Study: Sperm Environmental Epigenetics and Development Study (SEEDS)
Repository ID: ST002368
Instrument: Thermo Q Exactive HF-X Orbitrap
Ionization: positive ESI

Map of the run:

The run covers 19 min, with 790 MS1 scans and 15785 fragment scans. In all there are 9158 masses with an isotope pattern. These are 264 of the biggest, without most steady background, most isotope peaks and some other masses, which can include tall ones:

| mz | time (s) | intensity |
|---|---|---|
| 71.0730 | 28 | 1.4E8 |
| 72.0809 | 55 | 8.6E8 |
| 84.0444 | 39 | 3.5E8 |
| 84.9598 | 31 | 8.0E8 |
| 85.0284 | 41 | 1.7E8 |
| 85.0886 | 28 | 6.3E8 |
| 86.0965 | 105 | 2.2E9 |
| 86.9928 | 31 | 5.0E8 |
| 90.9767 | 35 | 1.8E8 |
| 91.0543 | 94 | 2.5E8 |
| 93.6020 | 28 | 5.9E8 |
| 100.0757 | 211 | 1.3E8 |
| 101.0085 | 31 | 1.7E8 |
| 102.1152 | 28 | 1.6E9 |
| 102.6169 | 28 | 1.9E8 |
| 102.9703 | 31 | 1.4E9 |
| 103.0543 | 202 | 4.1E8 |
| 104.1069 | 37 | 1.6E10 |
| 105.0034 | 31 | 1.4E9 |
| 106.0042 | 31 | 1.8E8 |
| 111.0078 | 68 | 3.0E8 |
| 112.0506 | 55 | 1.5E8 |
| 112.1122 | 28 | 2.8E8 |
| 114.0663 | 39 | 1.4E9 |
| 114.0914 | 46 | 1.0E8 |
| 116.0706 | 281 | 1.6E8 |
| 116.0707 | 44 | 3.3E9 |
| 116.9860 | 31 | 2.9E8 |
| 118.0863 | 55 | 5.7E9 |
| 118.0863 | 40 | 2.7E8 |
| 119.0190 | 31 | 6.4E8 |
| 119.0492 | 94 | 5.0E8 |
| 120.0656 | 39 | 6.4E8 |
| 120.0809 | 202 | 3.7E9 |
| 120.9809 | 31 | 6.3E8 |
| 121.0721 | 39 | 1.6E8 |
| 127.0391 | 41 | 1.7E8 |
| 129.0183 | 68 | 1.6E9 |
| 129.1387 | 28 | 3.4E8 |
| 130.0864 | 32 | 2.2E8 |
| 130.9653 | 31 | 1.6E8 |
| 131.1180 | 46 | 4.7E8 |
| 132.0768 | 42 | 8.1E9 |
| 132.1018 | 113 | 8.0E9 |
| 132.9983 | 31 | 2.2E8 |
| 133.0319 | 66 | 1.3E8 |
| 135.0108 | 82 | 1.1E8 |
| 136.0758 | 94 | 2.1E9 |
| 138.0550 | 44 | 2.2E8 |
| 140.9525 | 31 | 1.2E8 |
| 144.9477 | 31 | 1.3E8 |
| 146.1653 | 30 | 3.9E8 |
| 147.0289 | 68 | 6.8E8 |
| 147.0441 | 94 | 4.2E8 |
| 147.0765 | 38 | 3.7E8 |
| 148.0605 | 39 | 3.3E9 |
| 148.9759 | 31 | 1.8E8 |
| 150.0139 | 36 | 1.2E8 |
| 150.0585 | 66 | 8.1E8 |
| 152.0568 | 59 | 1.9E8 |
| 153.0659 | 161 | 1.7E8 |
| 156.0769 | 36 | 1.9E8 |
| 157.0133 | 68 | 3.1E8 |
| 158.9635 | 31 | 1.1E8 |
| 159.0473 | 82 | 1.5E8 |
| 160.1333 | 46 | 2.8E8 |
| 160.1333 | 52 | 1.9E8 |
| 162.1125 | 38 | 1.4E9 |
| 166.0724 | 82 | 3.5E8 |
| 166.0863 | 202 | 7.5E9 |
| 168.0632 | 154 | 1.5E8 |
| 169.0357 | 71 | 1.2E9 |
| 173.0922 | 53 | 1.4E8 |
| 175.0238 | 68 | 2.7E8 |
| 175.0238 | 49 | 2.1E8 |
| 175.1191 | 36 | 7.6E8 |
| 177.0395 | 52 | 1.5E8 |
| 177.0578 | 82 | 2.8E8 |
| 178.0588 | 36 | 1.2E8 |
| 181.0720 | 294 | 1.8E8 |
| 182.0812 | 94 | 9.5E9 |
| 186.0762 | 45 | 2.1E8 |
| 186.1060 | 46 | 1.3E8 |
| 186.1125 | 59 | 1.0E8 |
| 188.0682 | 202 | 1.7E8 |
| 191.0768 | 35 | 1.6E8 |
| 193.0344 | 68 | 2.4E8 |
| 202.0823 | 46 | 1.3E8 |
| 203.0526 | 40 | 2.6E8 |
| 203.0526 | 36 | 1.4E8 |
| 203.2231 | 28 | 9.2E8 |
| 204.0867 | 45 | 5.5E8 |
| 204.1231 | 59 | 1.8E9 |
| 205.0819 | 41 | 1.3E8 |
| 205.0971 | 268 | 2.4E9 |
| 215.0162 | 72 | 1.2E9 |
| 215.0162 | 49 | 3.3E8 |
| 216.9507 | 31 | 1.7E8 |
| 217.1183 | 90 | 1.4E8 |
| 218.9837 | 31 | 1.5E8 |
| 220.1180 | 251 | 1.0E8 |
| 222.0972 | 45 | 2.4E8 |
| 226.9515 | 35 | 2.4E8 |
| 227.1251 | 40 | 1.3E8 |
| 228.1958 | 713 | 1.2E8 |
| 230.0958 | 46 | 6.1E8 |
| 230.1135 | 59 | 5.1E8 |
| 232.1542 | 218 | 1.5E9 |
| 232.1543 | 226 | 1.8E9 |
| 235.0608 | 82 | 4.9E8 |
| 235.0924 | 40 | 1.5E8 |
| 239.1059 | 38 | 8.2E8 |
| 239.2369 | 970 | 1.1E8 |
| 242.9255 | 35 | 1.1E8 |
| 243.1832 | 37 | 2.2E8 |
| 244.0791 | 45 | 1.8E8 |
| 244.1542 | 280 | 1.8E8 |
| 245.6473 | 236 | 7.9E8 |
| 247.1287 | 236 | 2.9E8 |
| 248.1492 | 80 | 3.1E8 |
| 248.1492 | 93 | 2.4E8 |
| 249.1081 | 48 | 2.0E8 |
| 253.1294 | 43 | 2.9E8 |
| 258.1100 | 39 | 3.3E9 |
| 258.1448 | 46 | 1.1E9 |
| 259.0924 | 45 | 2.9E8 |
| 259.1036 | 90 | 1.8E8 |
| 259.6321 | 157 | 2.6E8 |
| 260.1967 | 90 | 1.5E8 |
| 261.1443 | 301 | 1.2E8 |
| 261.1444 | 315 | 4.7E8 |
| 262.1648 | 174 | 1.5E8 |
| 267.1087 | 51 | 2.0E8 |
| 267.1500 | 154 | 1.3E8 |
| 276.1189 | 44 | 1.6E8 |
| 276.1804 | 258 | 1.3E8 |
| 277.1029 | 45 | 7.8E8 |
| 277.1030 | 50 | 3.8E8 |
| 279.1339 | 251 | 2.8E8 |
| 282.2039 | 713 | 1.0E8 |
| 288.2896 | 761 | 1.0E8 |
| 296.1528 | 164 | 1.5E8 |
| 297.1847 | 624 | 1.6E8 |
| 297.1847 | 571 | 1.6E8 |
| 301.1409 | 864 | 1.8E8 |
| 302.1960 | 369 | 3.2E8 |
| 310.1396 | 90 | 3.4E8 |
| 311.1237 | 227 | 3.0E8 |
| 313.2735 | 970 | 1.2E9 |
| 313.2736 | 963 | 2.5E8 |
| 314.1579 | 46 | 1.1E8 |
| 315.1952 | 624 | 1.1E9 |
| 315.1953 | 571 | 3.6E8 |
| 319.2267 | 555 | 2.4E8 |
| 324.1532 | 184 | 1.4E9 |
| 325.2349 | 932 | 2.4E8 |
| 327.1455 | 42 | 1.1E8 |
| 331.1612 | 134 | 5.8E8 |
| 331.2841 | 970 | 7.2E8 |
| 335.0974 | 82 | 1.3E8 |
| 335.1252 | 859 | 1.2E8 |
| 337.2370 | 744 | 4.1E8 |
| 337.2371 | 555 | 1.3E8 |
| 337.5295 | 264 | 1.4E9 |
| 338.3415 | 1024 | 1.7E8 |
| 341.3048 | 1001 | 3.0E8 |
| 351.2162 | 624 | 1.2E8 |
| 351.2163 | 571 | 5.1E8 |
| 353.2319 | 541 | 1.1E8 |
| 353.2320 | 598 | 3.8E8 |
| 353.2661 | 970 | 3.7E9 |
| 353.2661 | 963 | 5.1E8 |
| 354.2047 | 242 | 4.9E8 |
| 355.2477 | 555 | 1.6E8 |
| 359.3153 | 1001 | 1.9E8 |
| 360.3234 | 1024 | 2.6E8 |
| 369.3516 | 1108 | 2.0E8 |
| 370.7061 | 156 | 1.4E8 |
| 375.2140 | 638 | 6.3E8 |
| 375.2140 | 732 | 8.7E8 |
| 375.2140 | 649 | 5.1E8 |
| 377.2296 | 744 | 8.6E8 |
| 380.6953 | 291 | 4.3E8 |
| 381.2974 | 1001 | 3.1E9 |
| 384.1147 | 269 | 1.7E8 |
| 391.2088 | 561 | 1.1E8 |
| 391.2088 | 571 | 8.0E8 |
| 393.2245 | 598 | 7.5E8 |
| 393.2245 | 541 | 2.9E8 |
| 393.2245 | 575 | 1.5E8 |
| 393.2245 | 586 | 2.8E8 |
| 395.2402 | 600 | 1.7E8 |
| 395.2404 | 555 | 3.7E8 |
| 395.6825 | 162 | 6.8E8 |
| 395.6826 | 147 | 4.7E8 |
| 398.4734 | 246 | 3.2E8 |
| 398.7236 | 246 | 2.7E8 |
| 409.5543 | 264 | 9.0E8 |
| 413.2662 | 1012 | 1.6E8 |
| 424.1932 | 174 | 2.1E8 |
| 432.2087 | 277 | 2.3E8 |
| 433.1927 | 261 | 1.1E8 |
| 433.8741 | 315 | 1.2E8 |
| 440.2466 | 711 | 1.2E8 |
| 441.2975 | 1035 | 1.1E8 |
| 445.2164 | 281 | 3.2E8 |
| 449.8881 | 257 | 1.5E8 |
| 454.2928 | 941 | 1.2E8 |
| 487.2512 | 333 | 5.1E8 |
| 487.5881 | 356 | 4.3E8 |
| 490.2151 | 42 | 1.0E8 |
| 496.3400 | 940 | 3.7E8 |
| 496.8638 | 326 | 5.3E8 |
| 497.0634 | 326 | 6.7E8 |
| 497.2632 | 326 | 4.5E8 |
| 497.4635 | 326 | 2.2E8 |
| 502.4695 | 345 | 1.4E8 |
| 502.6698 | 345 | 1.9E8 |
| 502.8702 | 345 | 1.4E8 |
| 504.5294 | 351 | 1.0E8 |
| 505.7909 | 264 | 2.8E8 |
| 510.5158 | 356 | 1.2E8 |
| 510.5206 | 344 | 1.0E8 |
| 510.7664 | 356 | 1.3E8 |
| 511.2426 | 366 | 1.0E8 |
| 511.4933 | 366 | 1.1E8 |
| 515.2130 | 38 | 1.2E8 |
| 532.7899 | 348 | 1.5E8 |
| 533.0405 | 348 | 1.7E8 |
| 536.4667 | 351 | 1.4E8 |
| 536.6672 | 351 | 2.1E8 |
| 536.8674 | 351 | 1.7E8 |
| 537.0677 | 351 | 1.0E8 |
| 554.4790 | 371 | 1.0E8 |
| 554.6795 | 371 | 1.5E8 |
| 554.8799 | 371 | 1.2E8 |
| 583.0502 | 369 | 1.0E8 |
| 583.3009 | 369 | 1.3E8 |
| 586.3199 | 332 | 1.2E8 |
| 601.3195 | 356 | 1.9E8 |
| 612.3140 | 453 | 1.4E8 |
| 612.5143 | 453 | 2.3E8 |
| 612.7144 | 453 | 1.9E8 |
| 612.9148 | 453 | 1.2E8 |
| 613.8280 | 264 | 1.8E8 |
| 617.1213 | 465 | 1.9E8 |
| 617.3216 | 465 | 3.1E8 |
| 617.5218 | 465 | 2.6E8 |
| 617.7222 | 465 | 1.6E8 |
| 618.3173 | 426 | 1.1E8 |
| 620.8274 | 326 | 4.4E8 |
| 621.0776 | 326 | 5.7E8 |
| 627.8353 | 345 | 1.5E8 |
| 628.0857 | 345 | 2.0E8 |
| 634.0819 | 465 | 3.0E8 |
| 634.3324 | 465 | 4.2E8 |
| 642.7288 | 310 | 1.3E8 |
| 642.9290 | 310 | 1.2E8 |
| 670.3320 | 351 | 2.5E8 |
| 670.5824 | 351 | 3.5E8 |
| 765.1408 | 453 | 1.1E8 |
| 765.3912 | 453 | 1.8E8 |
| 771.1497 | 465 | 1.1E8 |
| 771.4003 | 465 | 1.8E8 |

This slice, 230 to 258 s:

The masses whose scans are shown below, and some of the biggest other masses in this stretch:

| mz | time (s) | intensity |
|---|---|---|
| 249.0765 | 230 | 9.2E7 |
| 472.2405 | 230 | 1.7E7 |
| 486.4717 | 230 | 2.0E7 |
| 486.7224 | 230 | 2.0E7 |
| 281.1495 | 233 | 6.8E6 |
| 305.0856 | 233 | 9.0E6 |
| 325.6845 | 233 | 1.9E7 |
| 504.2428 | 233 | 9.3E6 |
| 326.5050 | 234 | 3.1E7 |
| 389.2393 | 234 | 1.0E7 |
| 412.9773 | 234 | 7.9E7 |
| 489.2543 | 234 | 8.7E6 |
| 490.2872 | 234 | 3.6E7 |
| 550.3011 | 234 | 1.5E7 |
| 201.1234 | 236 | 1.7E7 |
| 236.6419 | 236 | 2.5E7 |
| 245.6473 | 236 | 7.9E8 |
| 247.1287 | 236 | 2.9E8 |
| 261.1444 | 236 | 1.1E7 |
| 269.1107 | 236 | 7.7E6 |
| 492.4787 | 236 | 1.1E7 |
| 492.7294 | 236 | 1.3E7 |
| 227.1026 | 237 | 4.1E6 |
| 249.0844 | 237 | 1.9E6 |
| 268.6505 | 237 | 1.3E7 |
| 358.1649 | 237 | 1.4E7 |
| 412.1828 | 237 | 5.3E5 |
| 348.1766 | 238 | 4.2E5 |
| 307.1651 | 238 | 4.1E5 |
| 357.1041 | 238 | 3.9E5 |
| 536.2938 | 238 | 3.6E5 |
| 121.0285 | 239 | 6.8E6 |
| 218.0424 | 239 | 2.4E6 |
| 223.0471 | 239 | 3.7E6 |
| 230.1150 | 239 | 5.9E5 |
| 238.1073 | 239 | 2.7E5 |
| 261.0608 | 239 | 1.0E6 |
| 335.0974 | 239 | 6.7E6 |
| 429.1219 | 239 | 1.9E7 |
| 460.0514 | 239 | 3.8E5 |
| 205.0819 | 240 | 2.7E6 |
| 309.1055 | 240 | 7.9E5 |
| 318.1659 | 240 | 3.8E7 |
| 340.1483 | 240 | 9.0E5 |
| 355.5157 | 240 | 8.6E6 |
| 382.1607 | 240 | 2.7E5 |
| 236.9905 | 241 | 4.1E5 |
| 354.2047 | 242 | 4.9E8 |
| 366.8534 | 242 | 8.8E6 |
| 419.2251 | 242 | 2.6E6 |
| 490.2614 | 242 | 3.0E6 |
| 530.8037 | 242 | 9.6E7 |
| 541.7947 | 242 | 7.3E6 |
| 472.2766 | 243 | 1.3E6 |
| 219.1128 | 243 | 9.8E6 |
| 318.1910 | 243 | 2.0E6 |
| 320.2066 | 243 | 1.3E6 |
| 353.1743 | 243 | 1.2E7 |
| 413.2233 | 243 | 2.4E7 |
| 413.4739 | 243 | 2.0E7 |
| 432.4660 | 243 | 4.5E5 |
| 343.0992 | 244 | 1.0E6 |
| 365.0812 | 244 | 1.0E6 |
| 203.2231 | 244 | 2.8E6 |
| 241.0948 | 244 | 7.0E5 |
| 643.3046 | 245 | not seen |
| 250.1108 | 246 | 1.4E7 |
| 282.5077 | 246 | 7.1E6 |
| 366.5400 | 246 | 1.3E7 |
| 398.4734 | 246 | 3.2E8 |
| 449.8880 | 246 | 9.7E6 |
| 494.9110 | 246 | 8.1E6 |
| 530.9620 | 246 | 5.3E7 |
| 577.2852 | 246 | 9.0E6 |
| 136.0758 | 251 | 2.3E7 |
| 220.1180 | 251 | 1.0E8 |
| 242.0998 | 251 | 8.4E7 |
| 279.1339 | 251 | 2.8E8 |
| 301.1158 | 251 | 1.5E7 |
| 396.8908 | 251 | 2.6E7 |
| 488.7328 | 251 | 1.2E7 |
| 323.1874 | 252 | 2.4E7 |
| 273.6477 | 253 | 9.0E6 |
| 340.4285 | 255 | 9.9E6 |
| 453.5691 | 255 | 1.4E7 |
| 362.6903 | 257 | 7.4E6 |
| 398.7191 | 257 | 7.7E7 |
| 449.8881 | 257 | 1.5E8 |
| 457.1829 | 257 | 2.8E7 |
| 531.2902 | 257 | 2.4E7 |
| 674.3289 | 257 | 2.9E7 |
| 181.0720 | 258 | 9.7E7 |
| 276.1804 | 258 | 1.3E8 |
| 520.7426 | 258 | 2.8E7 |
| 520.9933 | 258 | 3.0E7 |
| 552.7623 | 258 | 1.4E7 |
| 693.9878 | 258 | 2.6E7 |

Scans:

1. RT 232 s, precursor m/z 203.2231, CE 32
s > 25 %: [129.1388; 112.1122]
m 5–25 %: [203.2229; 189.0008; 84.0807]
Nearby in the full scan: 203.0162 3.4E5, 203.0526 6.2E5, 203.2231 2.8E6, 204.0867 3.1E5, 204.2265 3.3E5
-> Spermine, C10H26N4, [M+H]+, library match (level 2). SMILES NCCCNCCCCNCCCN. Compound class: Organic nitrogen compounds / Organonitrogen compounds.
Fragment ions: 203.2229: C10H27N4+ (precursor) | 129.1388: C7H17N2+ (piece *CCCCNCCCN) | 84.0807: C5H10N+

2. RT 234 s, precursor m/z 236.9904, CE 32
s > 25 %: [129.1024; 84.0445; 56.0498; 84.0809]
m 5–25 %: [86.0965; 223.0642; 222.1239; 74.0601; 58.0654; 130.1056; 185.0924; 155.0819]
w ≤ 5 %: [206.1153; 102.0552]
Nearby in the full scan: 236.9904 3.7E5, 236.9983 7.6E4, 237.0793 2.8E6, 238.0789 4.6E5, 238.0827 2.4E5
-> Likely siloxane background ion. This scan alone may not settle the call. (p = 0.93) The spectrum may be mixed.

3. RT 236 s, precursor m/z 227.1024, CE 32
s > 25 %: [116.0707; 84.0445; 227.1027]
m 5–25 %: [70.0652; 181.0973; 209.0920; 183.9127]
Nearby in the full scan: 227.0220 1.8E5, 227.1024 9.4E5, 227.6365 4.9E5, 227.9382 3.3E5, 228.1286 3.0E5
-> [M+H]+ of PyroGlu-Pro (C10H14N2O4); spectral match. O=C1CCC(C(=O)N2CCCC2C(=O)O)N1.
Fragment ions: 227.1027: C10H15N2O4+ (precursor) | 209.0920: C10H13N2O3+ loss of H2O | 181.0973: C9H13N2O2+ loss of CH2O2 | 116.0707: C5H10NO2+ loss of C5H5NO2 | 84.0445: C4H6NO+ (piece *C1CCC(=O)N1) | 70.0652: C4H8N+ pyrrolinium (proline/pyrrolidine immonium)

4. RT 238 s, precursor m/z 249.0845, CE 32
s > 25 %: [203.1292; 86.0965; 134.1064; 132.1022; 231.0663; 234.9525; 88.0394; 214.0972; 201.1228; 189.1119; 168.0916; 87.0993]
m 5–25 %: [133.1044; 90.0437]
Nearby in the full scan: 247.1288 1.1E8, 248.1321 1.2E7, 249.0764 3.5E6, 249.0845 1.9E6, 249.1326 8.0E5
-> Appears at about the same time as scan 3, and the two masses fit one molecule, C10H14N2O4, as [M+H]+ there and [M+Na]+ here. From this scan alone: Low-mass fragments fit 88.0394 C3H6NO2+, 86.0965 C5H12N+. The spectrum may be mixed.

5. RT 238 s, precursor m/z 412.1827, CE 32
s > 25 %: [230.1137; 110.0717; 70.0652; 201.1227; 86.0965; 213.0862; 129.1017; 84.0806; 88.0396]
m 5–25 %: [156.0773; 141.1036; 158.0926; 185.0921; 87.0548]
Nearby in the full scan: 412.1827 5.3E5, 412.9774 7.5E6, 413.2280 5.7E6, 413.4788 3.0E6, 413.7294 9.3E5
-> Low-mass fragments fit 158.0926 C6H12N3O2+, 110.0717 C5H8N3+, 88.0396 C3H6NO2+, 87.0548 C3H7N2O+, 86.0965 C5H12N+, 84.0806 C5H10N+, 70.0652 C4H8N+. Tentative formulas, best first: C17H26N5O7+ 0.30.

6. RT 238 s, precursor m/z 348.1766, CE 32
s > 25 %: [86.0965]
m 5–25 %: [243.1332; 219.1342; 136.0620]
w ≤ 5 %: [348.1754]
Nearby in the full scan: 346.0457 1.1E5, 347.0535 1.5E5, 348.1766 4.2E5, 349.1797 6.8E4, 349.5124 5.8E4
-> Ion C14H26N3O7+, likely [M+H]+ of C14H25N3O7; structure open. (p = 0.97).
Candidates for C14H25N3O7 [M+H]+, with the chance of each: CC(C)CC(NC(=O)CCC(N)C(=O)O)C(=O)NC(CO)C(=O)O 0.08 | Ile-Glu-Ser, CCC(C)C(N)C(=O)NC(CCC(=O)O)C(=O)NC(CO)C(=O)O 0.04 | CCC(C)C(NC(=O)CCC(N)C(=O)O)C(=O)NC(CO)C(=O)O (in silico) 0.04 | other 0.84
Fragment ions: 348.1754: C14H26N3O7+ (precursor) | 243.1332: C11H19N2O4+ loss of C3H7NO3 | 219.1342: C9H19N2O4+ loss of C5H7NO3 | 86.0965: C5H12N+

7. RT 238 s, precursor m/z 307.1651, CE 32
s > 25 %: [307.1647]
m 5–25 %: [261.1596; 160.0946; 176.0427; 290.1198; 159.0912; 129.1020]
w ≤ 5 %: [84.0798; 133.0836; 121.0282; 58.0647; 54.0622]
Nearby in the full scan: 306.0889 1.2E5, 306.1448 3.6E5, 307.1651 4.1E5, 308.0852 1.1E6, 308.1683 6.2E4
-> Ion formula probably C16H23N2O4+. (p = 0.76).
Candidates for C16H22N2O4 [M+H]+, with the chance of each: Cc1ccc(C2NC(CC(C)C)(C(=O)O)CC2C(=O)O)nc1 0.12 | other 0.88
Fragment ions: 307.1647: C16H23N2O4+ (precursor) | 261.1596: C15H21N2O2+ loss of CH2O2 | 159.0912: C10H11N2+ loss of C6H12O4 | 129.1020: C6H13N2O+ loss of C10H10O3 | 121.0282: C7H5O2+ loss of C9H18N2O2 | 58.0647: C3H8N+

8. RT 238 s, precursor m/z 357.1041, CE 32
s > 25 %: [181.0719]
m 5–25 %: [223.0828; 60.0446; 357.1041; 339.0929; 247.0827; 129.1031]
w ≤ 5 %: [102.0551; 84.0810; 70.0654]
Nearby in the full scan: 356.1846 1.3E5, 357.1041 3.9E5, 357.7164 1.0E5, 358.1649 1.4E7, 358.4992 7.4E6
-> Losses from the precursor: C6H8O6 to 181.0719. Tentative formulas, best first: C13H17N4O8+ 0.89. If right, neutral C13H16N4O8, [M+H]+. Assuming C13H17N4O8+: assigned product ions: 339.0929 C13H15N4O7+, 247.0827 C11H11N4O3+, 223.0828 C9H11N4O3+, 181.0719 C7H9N4O2+, 129.1031 C6H13N2O+, 102.0551 C4H8NO2+, 84.0810 C5H10N+, 70.0654 C4H8N+, 60.0446 C2H6NO+.

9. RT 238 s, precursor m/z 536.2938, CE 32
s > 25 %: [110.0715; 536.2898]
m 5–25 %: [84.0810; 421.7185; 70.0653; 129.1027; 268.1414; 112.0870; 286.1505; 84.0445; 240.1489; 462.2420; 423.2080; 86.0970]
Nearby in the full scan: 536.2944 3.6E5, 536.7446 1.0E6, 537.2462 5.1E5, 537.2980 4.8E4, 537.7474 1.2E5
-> Low-mass fragments fit 129.1027 C6H13N2O+, 112.0870 C5H10N3+, 110.0715 C5H8N3+, 86.0970 C5H12N+, 84.0810 C5H10N+, 84.0445 C4H6NO+, 70.0653 C4H8N+. The spectrum may be mixed.

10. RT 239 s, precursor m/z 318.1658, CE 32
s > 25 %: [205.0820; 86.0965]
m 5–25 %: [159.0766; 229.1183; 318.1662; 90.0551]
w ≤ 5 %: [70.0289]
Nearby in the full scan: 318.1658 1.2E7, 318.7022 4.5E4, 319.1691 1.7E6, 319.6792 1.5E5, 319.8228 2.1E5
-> Ion C13H24N3O6+, likely [M+H]+ of C13H23N3O6; structure open. (p = 0.99).
Candidates for C13H23N3O6 [M+H]+, with the chance of each: Leu-Asp-Ala, CC(C)CC(N)C(=O)NC(CC(=O)O)C(=O)NC(C)C(=O)O 0.07 | Ile-Asp-Ala, CCC(C)C(N)C(=O)NC(CC(=O)O)C(=O)NC(C)C(=O)O 0.07 | other 0.86
Fragment ions: 318.1662: C13H24N3O6+ (precursor) | 229.1183: C10H17N2O4+ loss of C3H7NO2 | 205.0820: C7H13N2O5+ loss of C6H11NO | 159.0766: C6H11N2O3+ loss of C7H13NO3 | 90.0551: C3H8NO2+ | 86.0965: C5H12N+ | 70.0289: C3H4NO+

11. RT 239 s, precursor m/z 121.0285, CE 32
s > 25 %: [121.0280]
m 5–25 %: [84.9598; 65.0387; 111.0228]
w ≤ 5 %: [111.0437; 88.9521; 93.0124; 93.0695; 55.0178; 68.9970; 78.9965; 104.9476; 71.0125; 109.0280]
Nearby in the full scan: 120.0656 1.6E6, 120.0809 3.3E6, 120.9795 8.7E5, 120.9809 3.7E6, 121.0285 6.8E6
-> Ion formula probably C7H5O2+.

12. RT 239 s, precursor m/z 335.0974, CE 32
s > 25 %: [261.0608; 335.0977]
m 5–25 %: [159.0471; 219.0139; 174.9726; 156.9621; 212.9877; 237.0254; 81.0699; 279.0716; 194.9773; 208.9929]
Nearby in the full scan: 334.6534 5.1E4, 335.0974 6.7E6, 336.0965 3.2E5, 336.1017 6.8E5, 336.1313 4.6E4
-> Low-mass fragments fit 81.0699 C6H9+. Tentative formulas, best first: C10H21N2NaO7P+ 0.36; C14H23O5S2+ 0.09.

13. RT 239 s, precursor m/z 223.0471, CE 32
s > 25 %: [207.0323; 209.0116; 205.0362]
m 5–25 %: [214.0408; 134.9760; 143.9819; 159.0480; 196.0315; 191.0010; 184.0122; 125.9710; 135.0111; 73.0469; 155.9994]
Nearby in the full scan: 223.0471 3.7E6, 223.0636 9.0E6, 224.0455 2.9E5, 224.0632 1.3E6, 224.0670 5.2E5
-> Likely metal adduct ion. (p = 0.95) The spectrum may be mixed.

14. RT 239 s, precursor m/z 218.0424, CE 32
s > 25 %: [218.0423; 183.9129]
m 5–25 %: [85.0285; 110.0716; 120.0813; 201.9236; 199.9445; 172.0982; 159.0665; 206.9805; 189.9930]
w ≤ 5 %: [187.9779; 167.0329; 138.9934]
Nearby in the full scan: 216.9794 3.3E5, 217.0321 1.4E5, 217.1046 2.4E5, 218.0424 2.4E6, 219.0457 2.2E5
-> Composition C9H9NNaO4+; not identified further. Another ion of the same compound would help confirm this.

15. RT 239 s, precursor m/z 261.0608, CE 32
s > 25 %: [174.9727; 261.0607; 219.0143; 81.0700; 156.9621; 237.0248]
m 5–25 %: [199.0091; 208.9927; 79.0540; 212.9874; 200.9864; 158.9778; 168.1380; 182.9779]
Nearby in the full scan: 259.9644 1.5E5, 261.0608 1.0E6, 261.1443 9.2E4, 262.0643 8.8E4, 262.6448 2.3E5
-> Losses from the precursor: C3H6 to 219.0143.

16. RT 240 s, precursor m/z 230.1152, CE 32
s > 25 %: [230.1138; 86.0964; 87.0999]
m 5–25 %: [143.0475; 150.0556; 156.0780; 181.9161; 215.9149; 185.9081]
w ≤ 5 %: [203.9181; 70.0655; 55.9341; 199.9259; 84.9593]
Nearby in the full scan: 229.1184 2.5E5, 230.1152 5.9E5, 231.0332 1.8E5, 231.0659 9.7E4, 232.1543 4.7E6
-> Low-mass fragments fit 86.0964 C5H12N+, 70.0655 C4H8N+.

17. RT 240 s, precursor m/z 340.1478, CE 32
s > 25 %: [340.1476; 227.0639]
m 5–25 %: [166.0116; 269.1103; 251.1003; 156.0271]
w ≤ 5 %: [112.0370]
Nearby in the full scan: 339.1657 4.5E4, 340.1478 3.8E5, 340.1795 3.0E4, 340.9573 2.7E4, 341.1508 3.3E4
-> Comes out with scan 10, and together they fit one molecule, C13H23N3O6, as [M+H]+ there and [M+Na]+ here. So this ion is probably C13H23N3NaO6+.
Candidates for C13H23N3O6 [M+Na]+, with the chance of each: Ile-Asp-Ala, CCC(C)C(N)C(=O)NC(CC(=O)O)C(=O)NC(C)C(=O)O 0.19 | other 0.81
Fragment ions: 340.1476: C13H23N3NaO6+ (precursor) | 269.1103: C10H18N2NaO5+ loss of C3H5NO | 251.1003: C10H16N2NaO4+ loss of C3H7NO2 | 227.0639: C7H12N2NaO5+ loss of C6H11NO | 166.0116: C5H5NNaO4+ loss of C8H18N2O2 | 156.0271: C4H7NNaO4+ loss of C9H16N2O2 | 112.0370: C3H7NNaO2+

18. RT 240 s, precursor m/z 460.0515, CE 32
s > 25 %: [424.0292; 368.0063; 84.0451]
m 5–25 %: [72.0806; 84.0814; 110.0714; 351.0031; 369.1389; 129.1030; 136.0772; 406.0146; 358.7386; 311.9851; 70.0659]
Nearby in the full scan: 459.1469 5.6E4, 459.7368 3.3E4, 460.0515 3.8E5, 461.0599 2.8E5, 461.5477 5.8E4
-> Low-mass fragments fit 129.1030 C6H13N2O+, 110.0714 C5H8N3+, 84.0814 C5H10N+, 72.0806 C4H10N+.

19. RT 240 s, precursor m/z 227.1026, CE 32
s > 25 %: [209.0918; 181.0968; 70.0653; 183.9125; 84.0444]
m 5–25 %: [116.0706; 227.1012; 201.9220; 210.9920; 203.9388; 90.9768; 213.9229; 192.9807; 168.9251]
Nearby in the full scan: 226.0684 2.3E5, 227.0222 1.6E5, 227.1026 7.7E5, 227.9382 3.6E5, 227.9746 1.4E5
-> Tentatively PyroGlu-Pro, O=C1CCC(C(=O)N2CCCC2C(=O)O)N1 or a related isomer (C10H14N2O4, [M+H]+). (p = 0.54). Likely class: Carboxylic acids and derivatives. This scan alone may not settle the call.
Fragment ions: 227.1012: C10H15N2O4+ (precursor) | 209.0918: C10H13N2O3+ loss of H2O | 181.0968: C9H13N2O2+ loss of CH2O2 | 116.0706: C5H10NO2+ loss of C5H5NO2 | 84.0444: C4H6NO+ loss of C6H9NO3 | 70.0653: C4H8N+ loss of C6H7NO4

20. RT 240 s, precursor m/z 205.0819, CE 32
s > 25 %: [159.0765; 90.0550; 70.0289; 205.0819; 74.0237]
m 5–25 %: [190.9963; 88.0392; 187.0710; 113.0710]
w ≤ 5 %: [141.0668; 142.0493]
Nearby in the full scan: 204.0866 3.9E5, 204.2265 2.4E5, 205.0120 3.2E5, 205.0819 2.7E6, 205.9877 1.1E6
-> Appears at about the same time as scan 10, which has this ion among its fragments, so it may be a piece formed before the scan. Going by this scan only: Composition C7H13N2O5+; not identified further. (p = 1.00).
Fragment ions: 205.0819: C7H13N2O5+ (precursor) | 187.0710: C7H11N2O4+ loss of H2O | 159.0765: C6H11N2O3+ loss of CH2O2 | 142.0493: C6H8NO3+ loss of CH5NO2 | 141.0668: C6H9N2O2+ loss of CH2O2 + H2O | 113.0710: C5H9N2O+ loss of C2H4O4 | 90.0550: C3H8NO2+ loss of C4H5NO3 | 88.0392: C3H6NO2+ loss of C4H7NO3 | 74.0237: C2H4NO2+ loss of C5H9NO3 | 70.0289: C3H4NO+ loss of C4H9NO4

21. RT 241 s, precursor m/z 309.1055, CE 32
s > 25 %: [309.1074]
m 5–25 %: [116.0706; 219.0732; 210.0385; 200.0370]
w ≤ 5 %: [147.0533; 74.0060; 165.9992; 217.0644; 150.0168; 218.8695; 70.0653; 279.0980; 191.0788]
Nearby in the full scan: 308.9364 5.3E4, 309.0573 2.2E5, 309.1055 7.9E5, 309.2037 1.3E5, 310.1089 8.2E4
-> Ion formula probably C12H18N2NaO6+. (p = 0.64).
Fragment ions: 309.1074: C12H18N2NaO6+ (precursor) | 210.0385: C7H9NNaO5+ loss of C5H9NO | 191.0788: C8H12N2NaO2+ loss of C4H6O4 | 165.9992: C4H3N2NaO4+• | 150.0168: C5H5NNaO3+ loss of C7H13NO3 | 147.0533: C6H8N2NaO+ loss of C6H10O5 | 116.0706: C5H10NO2+ loss of C7H8NNaO4 | 70.0653: C4H8N+

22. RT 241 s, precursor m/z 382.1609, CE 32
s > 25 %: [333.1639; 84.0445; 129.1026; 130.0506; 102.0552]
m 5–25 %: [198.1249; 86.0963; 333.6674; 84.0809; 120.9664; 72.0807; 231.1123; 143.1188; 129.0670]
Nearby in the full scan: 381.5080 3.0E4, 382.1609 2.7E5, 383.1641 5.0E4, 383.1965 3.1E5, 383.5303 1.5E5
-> Composition C17H24N3O7+; not identified further. (p = 0.98). Likely class: Polypeptides. This scan alone may not settle the call.
Fragment ions: 231.1123: C13H15N2O2+ loss of C4H9NO5 | 143.1188: C7H15N2O+ | 130.0506: C5H8NO3+ | 129.1026: C6H13N2O+ | 102.0552: C4H8NO2+ | 86.0963: C5H12N+ | 84.0809: C5H10N+ | 84.0445: C4H6NO+ | 72.0807: C4H10N+

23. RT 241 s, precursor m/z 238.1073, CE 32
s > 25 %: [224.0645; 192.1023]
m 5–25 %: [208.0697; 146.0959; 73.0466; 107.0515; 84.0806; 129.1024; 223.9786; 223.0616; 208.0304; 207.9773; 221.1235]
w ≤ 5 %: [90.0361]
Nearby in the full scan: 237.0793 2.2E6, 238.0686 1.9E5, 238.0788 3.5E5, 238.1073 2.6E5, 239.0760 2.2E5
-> Tentatively 1-carboxyethylphenylalanine, CC(NC(Cc1ccccc1)C(=O)O)C(=O)O (C12H15NO4, [M+H]+). The spectrum may be mixed.

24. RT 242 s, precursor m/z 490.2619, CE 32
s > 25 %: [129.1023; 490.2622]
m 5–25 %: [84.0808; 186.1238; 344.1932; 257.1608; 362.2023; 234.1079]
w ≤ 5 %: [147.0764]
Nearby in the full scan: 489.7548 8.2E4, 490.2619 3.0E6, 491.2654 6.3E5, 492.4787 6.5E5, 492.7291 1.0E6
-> Ion C19H36N7O8+, likely [M+H]+ of C19H35N7O8; structure open. (p = 0.99).
Fragment ions: 490.2622: C19H36N7O8+ (precursor) | 344.1932: C14H26N5O5+ loss of C5H10N2O3 | 257.1608: C11H21N4O3+ | 234.1079: C8H16N3O5+ | 186.1238: C8H16N3O2+ | 147.0764: C5H11N2O3+ | 129.1023: C6H13N2O+ | 84.0808: C5H10N+

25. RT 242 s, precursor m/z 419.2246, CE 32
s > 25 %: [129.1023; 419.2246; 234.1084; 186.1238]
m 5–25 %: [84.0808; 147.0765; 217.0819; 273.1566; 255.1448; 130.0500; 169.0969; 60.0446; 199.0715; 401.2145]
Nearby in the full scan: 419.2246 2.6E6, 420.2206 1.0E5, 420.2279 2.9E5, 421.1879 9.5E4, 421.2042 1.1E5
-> Ion C16H31N6O7+, likely [M+H]+ of C16H30N6O7; structure open. (p = 1.00). Likely class: Polypeptides.
Candidates for C16H30N6O7 [M+H]+, with the chance of each: NCCCCC(NC(=O)CN)C(=O)NC(CO)C(=O)NC(CCC(N)=O)C(=O)O (in silico) 0.18 | other 0.82
Fragment ions: 419.2246: C16H31N6O7+ (precursor) | 401.2145: C16H29N6O6+ loss of H2O | 273.1566: C11H21N4O4+ loss of C5H10N2O3 | 234.1084: C8H16N3O5+ loss of C8H15N3O2 | 217.0819: C8H13N2O5+ | 199.0715: C8H11N2O4+ | 186.1238: C8H16N3O2+ | 169.0969: C8H13N2O2+ | 147.0765: C5H11N2O3+ | 130.0500: C5H8NO3+ | 129.1023: C6H13N2O+ | 84.0808: C5H10N+ | 60.0446: C2H6NO+

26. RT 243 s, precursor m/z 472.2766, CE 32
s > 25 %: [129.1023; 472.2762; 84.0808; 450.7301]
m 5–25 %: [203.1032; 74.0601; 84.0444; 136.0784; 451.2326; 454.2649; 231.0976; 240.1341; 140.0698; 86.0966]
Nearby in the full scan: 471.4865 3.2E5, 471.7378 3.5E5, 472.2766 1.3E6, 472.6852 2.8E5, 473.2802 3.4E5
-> Ion formula probably C21H38N5O7+. (p = 0.76).
Fragment ions: 472.2762: C21H38N5O7+ (precursor) | 454.2649: C21H36N5O6+ loss of H2O | 240.1341: C11H18N3O3+ | 231.0976: C9H15N2O5+ | 203.1032: C8H15N2O4+ | 140.0698: C7H10NO2+ | 129.1023: C6H13N2O+ | 86.0966: C5H12N+ | 84.0808: C5H10N+ | 84.0444: C4H6NO+ | 74.0601: C3H8NO+

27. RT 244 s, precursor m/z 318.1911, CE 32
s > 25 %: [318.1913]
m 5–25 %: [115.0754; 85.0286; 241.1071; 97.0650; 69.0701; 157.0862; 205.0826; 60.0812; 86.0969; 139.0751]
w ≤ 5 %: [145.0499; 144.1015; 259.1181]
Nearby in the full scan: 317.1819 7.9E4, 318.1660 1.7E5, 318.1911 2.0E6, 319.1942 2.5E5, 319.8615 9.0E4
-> acylcarnitine; CAR 8:1;O2; C15H27NO6; [M+H]+.
Fragment ions: 318.1913: C15H28NO6+ (precursor) | 259.1181: C12H19O6+ loss of C3H9N | 241.1071: C12H17O5+ | 157.0862: C8H13O3+ loss of C7H15NO3 | 145.0499: C6H9O4+ loss of C9H19NO2 | 144.1015: C7H14NO2+ loss of C8H14O4 | 139.0751: C8H11O2+ loss of C7H17NO4 | 115.0754: C6H11O2+ | 97.0650: C6H9O+ | 86.0969: C5H12N+ | 85.0286: C4H5O2+ | 69.0701: C5H9+ | 60.0812: C3H10N+

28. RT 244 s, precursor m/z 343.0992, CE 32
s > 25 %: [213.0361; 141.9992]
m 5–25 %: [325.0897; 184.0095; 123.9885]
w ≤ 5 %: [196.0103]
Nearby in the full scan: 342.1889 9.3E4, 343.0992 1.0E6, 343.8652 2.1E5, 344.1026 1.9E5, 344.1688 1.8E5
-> Ion C11H23N2O6S2+, likely [M+H]+ of C11H22N2O6S2; structure open. (p = 0.99). Likely class: Carboxylic acids and derivatives.
Candidates for C11H22N2O6S2 [M+H]+, with the chance of each: CC(C)(CO)C(O)C(=O)NCCC(=O)NCCS(=O)(O)=S (in silico) 0.22 | other 0.78
Fragment ions: 325.0897: C11H21N2O5S2+ loss of H2O | 213.0361: C5H13N2O3S2+ loss of C6H10O3 | 196.0103: C5H10NO3S2+ loss of C6H13NO3 | 184.0095: C4H10NO3S2+ loss of C7H13NO3 | 141.9992: C2H8NO2S2+

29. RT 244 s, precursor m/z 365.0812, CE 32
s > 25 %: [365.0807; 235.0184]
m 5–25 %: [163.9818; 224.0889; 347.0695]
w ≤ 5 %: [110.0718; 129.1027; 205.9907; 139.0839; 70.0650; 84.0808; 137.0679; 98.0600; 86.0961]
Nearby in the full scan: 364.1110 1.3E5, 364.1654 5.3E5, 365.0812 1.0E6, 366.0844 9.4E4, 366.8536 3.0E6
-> Ion C11H22N2NaO6S2+, likely [M+Na]+ of C11H22N2O6S2; structure open. (p = 0.92). Likely class: Carboxylic acids and derivatives. Another ion of the same compound would help confirm this.
Fragment ions: 365.0807: C11H22N2NaO6S2+ (precursor) | 347.0695: C11H20N2NaO5S2+ loss of H2O | 235.0184: C5H12N2NaO3S2+ loss of C6H10O3 | 224.0889: C9H15NNaO4+ loss of C2H7NO2S2 | 163.9818: C2H7NNaO2S2+ | 139.0839: C5H12N2NaO+ | 137.0679: C5H10N2NaO+ | 129.1027: C6H13N2O+ | 98.0600: C5H8NO+ | 86.0961: C5H12N+ | 84.0808: C5H10N+ | 70.0650: C4H8N+

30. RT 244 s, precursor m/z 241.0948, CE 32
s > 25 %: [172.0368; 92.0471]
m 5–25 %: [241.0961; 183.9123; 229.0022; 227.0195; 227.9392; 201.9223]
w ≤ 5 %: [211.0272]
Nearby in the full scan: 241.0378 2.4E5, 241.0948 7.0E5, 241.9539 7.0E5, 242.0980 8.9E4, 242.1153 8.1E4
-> Composition C12H14N2NaO2+; not identified further. Another ion of the same compound would help confirm this. (p = 0.95).
Fragment ions: 241.0961: C12H14N2NaO2+ (precursor) | 172.0368: C8H7NNaO2+ loss of C4H7N | 92.0471: C4H7NNa+ loss of C8H7NO2

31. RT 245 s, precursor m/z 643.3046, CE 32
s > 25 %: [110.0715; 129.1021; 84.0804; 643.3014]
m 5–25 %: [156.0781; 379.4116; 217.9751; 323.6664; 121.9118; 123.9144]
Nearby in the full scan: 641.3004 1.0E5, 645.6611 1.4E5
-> Ion formula probably C26H43N8O11+. (p = 0.57).
Candidates for C26H42N8O11 [M+H]+, with the chance of each: CC(O)C(NC(=O)CCC(N)C(=O)O)C(=O)NC(CCC(=O)O)C(=O)NC(CCCCN)C(=O)NC(Cc1cnc[nH]1)C(=O)O (in silico) 0.12 | other 0.88
Fragment ions: 643.3014: C26H43N8O11+ (precursor) | 129.1021: C6H13N2O+ | 110.0715: C5H8N3+ | 84.0804: C5H10N+

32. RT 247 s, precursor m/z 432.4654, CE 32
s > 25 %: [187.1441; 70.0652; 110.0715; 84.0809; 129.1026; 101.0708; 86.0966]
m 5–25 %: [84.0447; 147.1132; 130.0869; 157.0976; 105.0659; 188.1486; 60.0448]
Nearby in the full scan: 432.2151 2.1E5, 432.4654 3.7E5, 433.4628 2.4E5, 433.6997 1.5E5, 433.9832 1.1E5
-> Low-mass fragments fit 157.0976 C7H13N2O2+, 147.1132 C6H15N2O2+, 130.0869 C6H12NO2+, 129.1026 C6H13N2O+, 110.0715 C5H8N3+, 105.0659 C3H9N2O2+, 101.0708 C4H9N2O+, 86.0966 C5H12N+, 84.0809 C5H10N+, 84.0447 C4H6NO+, 70.0652 C4H8N+, 60.0448 C2H6NO+. The spectrum may be mixed.

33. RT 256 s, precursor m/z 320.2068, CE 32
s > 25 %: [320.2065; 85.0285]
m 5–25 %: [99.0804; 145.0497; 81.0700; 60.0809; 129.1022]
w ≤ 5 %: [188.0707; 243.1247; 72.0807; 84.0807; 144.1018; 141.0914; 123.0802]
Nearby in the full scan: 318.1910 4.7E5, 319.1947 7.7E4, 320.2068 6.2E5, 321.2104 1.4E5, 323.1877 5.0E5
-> Lipid: CAR 8:0;O2 (C15H29NO6, [M+H]+).
Fragment ions: 320.2065: C15H30NO6+ (precursor) | 145.0497: C6H9O4+ loss of C9H21NO2 | 144.1018: C7H14NO2+ loss of C8H16O4 | 141.0914: C8H13O2+ loss of C7H17NO4 | 123.0802: C8H11O+ | 99.0804: C6H11O+ | 85.0285: C4H5O2+ | 84.0807: C5H10N+ | 81.0700: C6H9+ | 72.0807: C4H10N+ | 60.0809: C3H10N+

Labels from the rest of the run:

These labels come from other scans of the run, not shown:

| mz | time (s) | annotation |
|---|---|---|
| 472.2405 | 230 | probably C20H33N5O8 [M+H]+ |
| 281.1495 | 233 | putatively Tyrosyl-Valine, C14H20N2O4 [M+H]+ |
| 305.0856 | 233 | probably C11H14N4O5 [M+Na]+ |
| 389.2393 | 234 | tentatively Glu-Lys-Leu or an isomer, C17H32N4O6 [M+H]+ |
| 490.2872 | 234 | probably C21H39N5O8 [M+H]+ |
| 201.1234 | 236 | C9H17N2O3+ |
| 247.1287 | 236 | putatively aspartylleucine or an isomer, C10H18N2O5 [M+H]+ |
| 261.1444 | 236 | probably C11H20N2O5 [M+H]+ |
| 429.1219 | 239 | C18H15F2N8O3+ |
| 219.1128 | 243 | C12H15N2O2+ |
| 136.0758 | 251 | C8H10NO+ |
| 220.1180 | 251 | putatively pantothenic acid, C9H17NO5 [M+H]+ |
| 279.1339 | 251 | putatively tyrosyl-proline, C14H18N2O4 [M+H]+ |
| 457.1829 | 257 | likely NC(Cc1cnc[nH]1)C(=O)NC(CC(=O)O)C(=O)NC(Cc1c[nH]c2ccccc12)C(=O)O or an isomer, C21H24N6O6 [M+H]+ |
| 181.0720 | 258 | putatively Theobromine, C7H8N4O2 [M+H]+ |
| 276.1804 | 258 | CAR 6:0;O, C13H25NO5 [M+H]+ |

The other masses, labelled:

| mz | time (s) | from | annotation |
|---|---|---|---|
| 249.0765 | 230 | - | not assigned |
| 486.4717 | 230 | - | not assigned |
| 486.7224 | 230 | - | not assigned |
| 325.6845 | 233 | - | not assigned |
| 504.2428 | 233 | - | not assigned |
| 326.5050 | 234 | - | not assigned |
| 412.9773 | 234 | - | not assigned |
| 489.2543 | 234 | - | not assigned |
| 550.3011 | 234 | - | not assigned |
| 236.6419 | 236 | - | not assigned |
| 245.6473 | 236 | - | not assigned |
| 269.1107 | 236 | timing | probably [M+Na]+ of the molecule that gives 247.1287 (putatively aspartylleucine or an isomer) |
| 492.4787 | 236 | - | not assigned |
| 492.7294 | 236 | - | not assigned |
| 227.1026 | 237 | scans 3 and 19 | putatively PyroGlu-Pro, C10H14N2O4 [M+H]+ |
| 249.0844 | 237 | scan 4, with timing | probably [M+Na]+ of the molecule that gives 227.1026 (putatively PyroGlu-Pro) |
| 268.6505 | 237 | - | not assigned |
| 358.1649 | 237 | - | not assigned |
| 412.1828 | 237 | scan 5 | not assigned |
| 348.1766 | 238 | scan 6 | probably C14H25N3O7 [M+H]+ |
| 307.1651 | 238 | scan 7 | tentatively C16H23N2O4+ |
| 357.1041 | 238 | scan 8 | not assigned |
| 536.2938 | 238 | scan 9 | not assigned |
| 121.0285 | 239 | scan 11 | tentatively C7H5O2+ |
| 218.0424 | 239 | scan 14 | probably C9H9NNaO4+ |
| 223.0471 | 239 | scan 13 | probably a metal adduct ion |
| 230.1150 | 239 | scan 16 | not assigned |
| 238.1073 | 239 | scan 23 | tentatively 1-carboxyethylphenylalanine, C12H15NO4 [M+H]+ (the spectrum may be mixed) |
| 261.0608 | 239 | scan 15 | not assigned |
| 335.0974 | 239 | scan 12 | not assigned |
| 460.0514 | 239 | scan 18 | not assigned |
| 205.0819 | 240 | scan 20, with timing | C7H13N2O5+, probably an in-source fragment of the molecule that gives 318.1659 (C13H23N3O6) |
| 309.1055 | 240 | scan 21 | tentatively C12H18N2NaO6+ |
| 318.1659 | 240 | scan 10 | probably C13H23N3O6 [M+H]+ |
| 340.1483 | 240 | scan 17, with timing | probably [M+Na]+ of the molecule that gives 318.1659 (C13H23N3O6) |
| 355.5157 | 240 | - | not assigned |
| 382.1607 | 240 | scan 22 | probably C17H24N3O7+ |
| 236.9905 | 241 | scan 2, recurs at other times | probably a siloxane background ion (perhaps background, or a peak's tail) |
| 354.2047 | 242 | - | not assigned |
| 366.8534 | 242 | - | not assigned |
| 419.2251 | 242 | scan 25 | probably C16H30N6O7 [M+H]+ |
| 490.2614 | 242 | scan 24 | probably C19H35N7O8 [M+H]+ |
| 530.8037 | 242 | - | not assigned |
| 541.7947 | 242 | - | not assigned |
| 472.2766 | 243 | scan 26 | tentatively C21H38N5O7+ |
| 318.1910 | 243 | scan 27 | CAR 8:1;O2, C15H27NO6 [M+H]+ |
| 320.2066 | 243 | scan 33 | CAR 8:0;O2, C15H29NO6 [M+H]+ |
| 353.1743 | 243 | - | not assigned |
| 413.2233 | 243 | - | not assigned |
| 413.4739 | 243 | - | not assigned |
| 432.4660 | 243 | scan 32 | not assigned |
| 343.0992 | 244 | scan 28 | probably C11H22N2O6S2 [M+H]+ |
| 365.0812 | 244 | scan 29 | probably C11H22N2O6S2 [M+Na]+ |
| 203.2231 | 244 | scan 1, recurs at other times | putatively Spermine, C10H26N4 [M+H]+ (perhaps background, or a peak's tail) |
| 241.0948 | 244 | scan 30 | probably C12H14N2NaO2+ |
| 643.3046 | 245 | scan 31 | tentatively C26H43N8O11+ (not in the survey scan, so doubtful) |
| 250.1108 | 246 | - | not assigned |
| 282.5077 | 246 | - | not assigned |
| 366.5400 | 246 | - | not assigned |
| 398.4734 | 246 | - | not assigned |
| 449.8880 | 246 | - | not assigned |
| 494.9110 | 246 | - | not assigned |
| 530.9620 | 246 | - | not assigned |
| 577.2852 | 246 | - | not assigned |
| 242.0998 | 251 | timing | probably [M+Na]+ of the molecule that gives 220.1180 (putatively pantothenic acid) |
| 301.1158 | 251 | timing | probably [M+Na]+ of the molecule that gives 279.1339 (putatively tyrosyl-proline) |
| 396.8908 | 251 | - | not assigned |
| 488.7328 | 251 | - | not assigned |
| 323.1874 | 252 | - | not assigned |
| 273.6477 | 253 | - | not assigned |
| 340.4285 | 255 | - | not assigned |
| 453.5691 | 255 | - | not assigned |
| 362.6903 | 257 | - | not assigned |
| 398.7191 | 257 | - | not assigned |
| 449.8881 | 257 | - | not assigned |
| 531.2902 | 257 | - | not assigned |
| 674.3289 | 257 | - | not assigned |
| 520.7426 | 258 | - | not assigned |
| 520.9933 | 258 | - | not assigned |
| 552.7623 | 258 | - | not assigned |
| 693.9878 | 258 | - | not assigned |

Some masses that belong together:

- At 236 s, 2 masses probably come from one molecule, putatively aspartylleucine or an isomer (C10H18N2O5): 247.1287 [M+H]+ and 269.1107 [M+Na]+.
- At 237 s, 2 masses probably come from one molecule, putatively PyroGlu-Pro (C10H14N2O4): 227.1026 [M+H]+ and 249.0844 [M+Na]+.
- At 240 s, 3 masses probably come from one molecule, C13H23N3O6: 318.1659 [M+H]+, 340.1483 [M+Na]+ and 205.0819 fragment.
- At 251 s, 2 masses probably come from one molecule, putatively tyrosyl-proline (C14H18N2O4): 279.1339 [M+H]+ and 301.1158 [M+Na]+.
- At 251 s, 2 masses probably come from one molecule, putatively pantothenic acid (C9H17NO5): 220.1180 [M+H]+ and 242.0998 [M+Na]+.